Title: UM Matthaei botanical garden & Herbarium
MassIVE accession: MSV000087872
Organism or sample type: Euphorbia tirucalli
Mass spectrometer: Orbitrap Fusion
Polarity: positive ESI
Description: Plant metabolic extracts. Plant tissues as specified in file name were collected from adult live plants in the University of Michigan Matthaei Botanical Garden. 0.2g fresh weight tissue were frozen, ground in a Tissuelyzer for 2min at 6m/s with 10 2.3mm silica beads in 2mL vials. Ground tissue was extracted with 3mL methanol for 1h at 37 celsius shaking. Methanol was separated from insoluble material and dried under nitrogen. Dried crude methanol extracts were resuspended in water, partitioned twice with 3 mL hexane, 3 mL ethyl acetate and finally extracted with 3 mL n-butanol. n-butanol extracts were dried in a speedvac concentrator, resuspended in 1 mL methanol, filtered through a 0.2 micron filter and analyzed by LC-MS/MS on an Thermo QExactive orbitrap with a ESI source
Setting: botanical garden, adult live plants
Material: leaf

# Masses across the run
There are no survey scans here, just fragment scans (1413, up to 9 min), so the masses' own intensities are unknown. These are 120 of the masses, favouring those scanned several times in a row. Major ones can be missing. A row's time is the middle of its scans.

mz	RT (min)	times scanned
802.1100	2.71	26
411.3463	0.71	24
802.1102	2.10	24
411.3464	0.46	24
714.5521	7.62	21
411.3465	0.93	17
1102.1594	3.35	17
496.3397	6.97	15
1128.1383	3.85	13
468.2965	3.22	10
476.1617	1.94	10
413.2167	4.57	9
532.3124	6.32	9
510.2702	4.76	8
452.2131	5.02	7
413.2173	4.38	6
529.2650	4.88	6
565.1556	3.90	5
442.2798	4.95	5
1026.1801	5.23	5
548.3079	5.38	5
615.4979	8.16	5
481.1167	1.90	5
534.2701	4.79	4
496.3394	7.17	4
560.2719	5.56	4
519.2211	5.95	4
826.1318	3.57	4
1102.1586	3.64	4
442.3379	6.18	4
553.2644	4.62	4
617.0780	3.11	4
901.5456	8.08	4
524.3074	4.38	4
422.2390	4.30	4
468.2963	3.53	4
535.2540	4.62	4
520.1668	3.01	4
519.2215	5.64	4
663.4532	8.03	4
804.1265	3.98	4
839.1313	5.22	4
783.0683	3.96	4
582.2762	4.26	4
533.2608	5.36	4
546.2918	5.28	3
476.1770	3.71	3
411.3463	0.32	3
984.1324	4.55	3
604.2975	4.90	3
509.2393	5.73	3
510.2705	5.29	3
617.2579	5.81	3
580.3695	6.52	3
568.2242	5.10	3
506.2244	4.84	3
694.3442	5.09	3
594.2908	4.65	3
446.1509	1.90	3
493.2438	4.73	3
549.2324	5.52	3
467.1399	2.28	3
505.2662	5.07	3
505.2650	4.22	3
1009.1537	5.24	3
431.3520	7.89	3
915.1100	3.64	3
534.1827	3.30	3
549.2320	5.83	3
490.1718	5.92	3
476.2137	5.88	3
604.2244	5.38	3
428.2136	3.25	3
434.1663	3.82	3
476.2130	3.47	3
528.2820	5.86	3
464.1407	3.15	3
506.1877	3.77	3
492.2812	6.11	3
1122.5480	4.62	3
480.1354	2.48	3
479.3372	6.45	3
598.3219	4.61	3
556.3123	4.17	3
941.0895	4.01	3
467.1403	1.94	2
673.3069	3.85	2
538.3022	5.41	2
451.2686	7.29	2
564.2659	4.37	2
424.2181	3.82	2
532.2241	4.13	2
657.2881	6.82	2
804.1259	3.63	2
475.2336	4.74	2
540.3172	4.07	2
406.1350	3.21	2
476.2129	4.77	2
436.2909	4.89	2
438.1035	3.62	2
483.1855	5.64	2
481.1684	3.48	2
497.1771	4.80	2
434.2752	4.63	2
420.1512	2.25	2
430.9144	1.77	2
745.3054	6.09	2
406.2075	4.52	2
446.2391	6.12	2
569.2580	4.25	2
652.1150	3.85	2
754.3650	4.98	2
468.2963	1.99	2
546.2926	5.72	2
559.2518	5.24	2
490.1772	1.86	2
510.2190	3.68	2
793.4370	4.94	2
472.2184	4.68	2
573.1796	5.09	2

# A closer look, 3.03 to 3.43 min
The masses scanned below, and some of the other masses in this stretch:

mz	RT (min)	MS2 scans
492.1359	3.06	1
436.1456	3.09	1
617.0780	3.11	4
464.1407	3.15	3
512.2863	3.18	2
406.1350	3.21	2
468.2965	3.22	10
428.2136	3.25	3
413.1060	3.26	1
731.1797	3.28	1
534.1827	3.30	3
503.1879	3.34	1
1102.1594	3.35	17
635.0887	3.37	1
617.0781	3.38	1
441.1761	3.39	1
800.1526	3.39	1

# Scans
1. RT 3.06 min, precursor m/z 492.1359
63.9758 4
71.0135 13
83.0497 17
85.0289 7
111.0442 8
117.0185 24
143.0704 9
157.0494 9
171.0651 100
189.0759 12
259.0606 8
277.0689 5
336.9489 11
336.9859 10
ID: Formula candidates: C19H26NO14+, score 0.83. Assuming C19H26NO14+: assigned product ions: 259.0606 C14H11O5+, 189.0759 C8H13O5+, 171.0651 C8H11O4+, 157.0494 C7H9O4+, 143.0704 C7H11O3+, 117.0185 C4H5O4+, 111.0442 C6H7O2+, 85.0289 C4H5O2+, 83.0497 C5H7O+, 71.0135 C3H3O2+.

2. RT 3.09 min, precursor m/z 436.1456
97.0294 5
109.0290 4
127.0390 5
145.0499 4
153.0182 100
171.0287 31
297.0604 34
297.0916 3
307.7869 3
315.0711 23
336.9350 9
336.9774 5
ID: Likely formula C17H22O12 ([M+NH4]+, ion C17H26NO12+).
Possible structures for C17H22O12 [M+NH4]+ (probability): 12% CC(C)(OC1OC(COC(=O)c2cc(O)c(O)c(O)c2)C(O)C(O)C1O)C(=O)O (in silico); 88% none of these
Annotated peaks: 315.0711 C13H15O9+ loss of C4H11NO3; 171.0287 C7H7O5+; 153.0182 C7H5O4+; 109.0290 C6H5O2+; 97.0294 C5H5O2+

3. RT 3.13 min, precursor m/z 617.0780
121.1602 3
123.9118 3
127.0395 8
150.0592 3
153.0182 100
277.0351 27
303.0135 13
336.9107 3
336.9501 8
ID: Composition C27H21O17+; not identified further. Class: Tannins.
Annotated peaks: 277.0351 C13H9O7+; 153.0182 C7H5O4+

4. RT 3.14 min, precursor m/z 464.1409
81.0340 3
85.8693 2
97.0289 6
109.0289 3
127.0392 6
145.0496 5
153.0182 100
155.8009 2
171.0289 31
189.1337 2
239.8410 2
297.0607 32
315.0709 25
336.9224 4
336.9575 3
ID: Likely formula C18H22O13 ([M+NH4]+, ion C18H26NO13+).
Annotated peaks: 315.0709 C13H15O9+ loss of C5H11NO4; 297.0607 C13H13O8+ loss of C5H13NO5; 171.0289 C7H7O5+; 153.0182 C7H5O4+; 145.0496 C6H9O4+; 97.0289 C5H5O2+

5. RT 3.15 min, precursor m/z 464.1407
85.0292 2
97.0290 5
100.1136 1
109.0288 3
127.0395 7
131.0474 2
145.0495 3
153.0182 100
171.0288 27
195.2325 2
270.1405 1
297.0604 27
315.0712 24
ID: Composition C18H26NO13+; not identified further.
Annotated peaks: 315.0712 C13H15O9+ loss of C5H11NO4; 297.0604 C13H13O8+ loss of C5H13NO5; 171.0288 C7H7O5+; 153.0182 C7H5O4+; 97.0290 C5H5O2+

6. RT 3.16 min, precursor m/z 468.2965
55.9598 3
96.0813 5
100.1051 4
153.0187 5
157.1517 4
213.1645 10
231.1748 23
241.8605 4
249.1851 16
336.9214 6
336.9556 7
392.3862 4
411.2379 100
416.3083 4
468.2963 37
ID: Formula candidates: C25H42NO7+, score 0.69. Assuming C25H42NO7+: assigned ions: 411.2379 C22H35O7+, 249.1851 C16H25O2+, 231.1748 C16H23O+, 213.1645 C16H21+, 153.0187 C7H5O4+.

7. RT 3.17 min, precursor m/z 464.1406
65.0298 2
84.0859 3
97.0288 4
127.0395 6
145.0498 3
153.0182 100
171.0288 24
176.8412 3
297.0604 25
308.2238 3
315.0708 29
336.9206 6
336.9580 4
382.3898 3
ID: Likely formula C18H22O13 ([M+NH4]+, ion C18H26NO13+).
Annotated peaks: 315.0708 C13H15O9+ loss of C5H11NO4; 297.0604 C13H13O8+ loss of C5H13NO5; 171.0288 C7H7O5+; 153.0182 C7H5O4+; 97.0288 C5H5O2+

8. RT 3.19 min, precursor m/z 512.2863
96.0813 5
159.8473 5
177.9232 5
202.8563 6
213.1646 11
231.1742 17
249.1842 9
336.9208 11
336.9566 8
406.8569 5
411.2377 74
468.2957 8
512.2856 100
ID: Mass differences fit CO2 to 468.2957. Small ions: 96.0813 C6H10N+. Formula candidates: C26H42NO9+, score 0.49.

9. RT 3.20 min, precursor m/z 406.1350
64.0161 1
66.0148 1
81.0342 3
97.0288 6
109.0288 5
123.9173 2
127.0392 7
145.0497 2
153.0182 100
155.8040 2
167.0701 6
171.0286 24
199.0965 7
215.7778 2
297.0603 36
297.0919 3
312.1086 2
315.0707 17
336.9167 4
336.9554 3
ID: Likely formula C16H20O11 ([M+NH4]+, ion C16H24NO11+). Class: Benzene and substituted derivatives.
Annotated peaks: 315.0707 C13H15O9+ loss of C3H9NO2; 297.0603 C13H13O8+; 199.0965 C10H15O4+; 171.0286 C7H7O5+; 167.0701 C9H11O3+; 153.0182 C7H5O4+; 109.0288 C6H5O2+; 97.0288 C5H5O2+

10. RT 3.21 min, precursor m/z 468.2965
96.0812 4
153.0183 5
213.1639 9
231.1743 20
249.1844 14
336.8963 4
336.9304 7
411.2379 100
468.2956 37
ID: Formula candidates: C25H42NO7+, score 0.82. Assuming C25H42NO7+: fragments: 411.2379 C22H35O7+, 249.1844 C16H25O2+, 231.1743 C16H23O+, 213.1639 C16H21+, 153.0183 C7H5O4+.

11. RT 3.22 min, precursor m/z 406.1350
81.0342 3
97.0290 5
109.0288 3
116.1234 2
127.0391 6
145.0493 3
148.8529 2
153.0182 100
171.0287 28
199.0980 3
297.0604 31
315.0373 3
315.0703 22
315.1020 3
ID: Likely formula C16H20O11 ([M+NH4]+, ion C16H24NO11+). Class: Benzene and substituted derivatives.
Annotated peaks: 297.0604 C13H13O8+; 171.0287 C7H7O5+; 153.0182 C7H5O4+; 97.0290 C5H5O2+

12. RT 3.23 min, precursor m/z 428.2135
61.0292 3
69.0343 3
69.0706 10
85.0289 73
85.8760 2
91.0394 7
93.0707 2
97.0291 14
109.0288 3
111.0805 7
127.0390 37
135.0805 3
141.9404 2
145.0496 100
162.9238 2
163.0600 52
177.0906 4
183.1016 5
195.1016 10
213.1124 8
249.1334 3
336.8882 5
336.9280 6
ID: Likely formula C17H30O11 ([M+NH4]+, ion C17H34NO11+). Class: Fatty Acyls.
Possible structures for C17H30O11 [M+NH4]+ (probability): 27% CC(C)=CCOC1OC(COC2OC(CO)C(O)C(O)C2O)C(O)C(O)C1O; 3% Lentztrehalose B, CC(C)=CCOC1C(CO)OC(OC2OC(CO)C(O)C(O)C2O)C(O)C1O; 70% none of these
Annotated peaks: 213.1124 C11H17O4+; 195.1016 C11H15O3+; 183.1016 C10H15O3+; 163.0600 C6H11O5+; 145.0496 C6H9O4+; 111.0805 C7H11O+; 97.0291 C5H5O2+; 91.0394 C3H7O3+; 85.0289 C4H5O2+; 69.0706 C5H9+

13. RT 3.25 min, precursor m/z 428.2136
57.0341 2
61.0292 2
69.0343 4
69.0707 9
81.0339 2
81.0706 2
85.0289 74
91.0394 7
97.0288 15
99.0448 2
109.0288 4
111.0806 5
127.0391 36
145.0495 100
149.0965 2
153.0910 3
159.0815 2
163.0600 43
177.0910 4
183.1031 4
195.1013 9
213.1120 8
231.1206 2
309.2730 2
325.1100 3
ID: Likely formula C17H30O11 ([M+NH4]+, ion C17H34NO11+). Class: Fatty Acyls.
Possible structures for C17H30O11 [M+NH4]+ (probability): 27% CC(C)=CCOC1OC(COC2OC(CO)C(O)C(O)C2O)C(O)C(O)C1O; 3% Lentztrehalose B, CC(C)=CCOC1C(CO)OC(OC2OC(CO)C(O)C(O)C2O)C(O)C1O; 70% none of these
Annotated peaks: 213.1120 C11H17O4+; 195.1013 C11H15O3+; 183.1031 C10H15O3+; 177.0910 C11H13O2+; 163.0600 C6H11O5+; 145.0495 C6H9O4+; 111.0806 C7H11O+; 109.0288 C6H5O2+; 97.0288 C5H5O2+; 91.0394 C3H7O3+; 85.0289 C4H5O2+; 69.0707 C5H9+; 69.0343 C4H5O+

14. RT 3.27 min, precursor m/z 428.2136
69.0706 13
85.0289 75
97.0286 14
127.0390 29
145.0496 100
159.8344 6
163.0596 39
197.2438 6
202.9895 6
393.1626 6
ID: Likely formula C17H30O11 ([M+NH4]+, ion C17H34NO11+). Class: Fatty Acyls.
Possible structures for C17H30O11 [M+NH4]+ (probability): 27% CC(C)=CCOC1OC(COC2OC(CO)C(O)C(O)C2O)C(O)C(O)C1O; 3% Lentztrehalose B, CC(C)=CCOC1C(CO)OC(OC2OC(CO)C(O)C(O)C2O)C(O)C1O; 70% none of these
Annotated peaks: 163.0596 C6H11O5+; 145.0496 C6H9O4+; 97.0286 C5H5O2+; 85.0289 C4H5O2+; 69.0706 C5H9+

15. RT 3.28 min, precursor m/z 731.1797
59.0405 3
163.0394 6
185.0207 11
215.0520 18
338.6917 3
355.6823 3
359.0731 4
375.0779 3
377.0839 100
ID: Composition C32H36NaO18+; not identified further. Class: Organooxygen compounds.
Annotated peaks: 377.0839 C16H18NaO9+; 185.0207 C9H6NaO3+; 163.0394 C9H7O3+

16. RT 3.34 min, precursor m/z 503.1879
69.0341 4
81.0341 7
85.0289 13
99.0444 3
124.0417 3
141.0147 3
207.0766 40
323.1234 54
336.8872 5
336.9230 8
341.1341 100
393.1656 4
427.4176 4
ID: Likely formula C21H30N2O12 ([M+H]+, ion C21H31N2O12+).
Annotated peaks: 341.1341 C15H21N2O7+ loss of C6H10O5; 323.1234 C15H19N2O6+ loss of C6H12O6; 207.0766 C10H11N2O3+; 85.0289 C4H5O2+; 81.0341 C5H5O+

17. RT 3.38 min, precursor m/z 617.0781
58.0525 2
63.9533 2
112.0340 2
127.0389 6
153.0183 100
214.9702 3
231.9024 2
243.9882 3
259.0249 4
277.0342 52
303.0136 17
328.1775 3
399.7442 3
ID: Composition C27H21O17+; not identified further. Class: Tannins.
Annotated peaks: 277.0342 C13H9O7+; 153.0183 C7H5O4+

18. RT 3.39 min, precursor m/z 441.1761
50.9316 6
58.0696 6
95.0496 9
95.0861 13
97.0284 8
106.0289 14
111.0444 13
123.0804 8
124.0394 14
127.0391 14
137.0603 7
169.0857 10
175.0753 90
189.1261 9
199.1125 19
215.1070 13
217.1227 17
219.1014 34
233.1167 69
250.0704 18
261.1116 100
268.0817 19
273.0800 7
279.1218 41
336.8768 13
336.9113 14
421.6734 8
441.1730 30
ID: Composition C21H29O10+; not identified further.
Annotated peaks: 441.1730 precursor; 261.1116 C15H17O4+ loss of C6H12O6; 233.1167 C14H17O3+; 219.1014 C13H15O3+; 217.1227 C14H17O2+; 215.1070 C14H15O2+; 199.1125 C14H15O+; 175.0753 C11H11O2+; 169.0857 C9H13O3+; 137.0603 C8H9O2+; 123.0804 C8H11O+; 111.0444 C6H7O2+; 97.0284 C5H5O2+; 95.0861 C7H11+; 95.0496 C6H7O+

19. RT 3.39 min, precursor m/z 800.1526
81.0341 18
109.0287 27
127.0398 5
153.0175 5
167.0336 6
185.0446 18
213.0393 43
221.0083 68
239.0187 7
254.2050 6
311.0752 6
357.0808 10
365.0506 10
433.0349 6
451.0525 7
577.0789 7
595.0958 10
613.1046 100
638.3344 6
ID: Likely formula C32H30O23 ([M+NH4]+, ion C32H34NO23+). Class: Tannins.
Annotated peaks: 613.1046 C25H25O18+ loss of C7H9NO5; 595.0958 C25H23O17+; 451.0525 C19H15O13+; 365.0506 C16H13O10+; 357.0808 C15H17O10+; 239.0187 C10H7O7+; 213.0393 C9H9O6+; 185.0446 C8H9O5+; 167.0336 C8H7O4+; 109.0287 C6H5O2+; 81.0341 C5H5O+

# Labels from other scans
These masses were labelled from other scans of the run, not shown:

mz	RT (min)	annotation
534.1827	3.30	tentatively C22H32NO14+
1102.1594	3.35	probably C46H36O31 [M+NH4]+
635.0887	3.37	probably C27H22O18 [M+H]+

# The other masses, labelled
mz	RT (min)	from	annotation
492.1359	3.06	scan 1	unlabelled
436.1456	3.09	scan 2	probably C17H22O12 [M+NH4]+
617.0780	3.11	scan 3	C27H21O17+
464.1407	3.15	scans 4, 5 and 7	probably C18H22O13 [M+NH4]+
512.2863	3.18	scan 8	unlabelled
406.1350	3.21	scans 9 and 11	probably C16H20O11 [M+NH4]+
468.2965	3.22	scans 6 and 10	unlabelled
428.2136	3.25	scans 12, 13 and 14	probably C17H30O11 [M+NH4]+
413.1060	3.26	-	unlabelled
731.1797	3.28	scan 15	C32H36NaO18+
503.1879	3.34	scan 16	probably C21H30N2O12 [M+H]+
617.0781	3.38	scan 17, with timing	probably [M+H-H2O]+ of the molecule that gives 635.0887 (C27H22O18)
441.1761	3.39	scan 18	C21H29O10+
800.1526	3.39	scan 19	probably C32H30O23 [M+NH4]+

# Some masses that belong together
- At 3.37 min, 2 masses probably come from one molecule, C27H22O18: 635.0887 [M+H]+ and 617.0781 [M+H-H2O]+.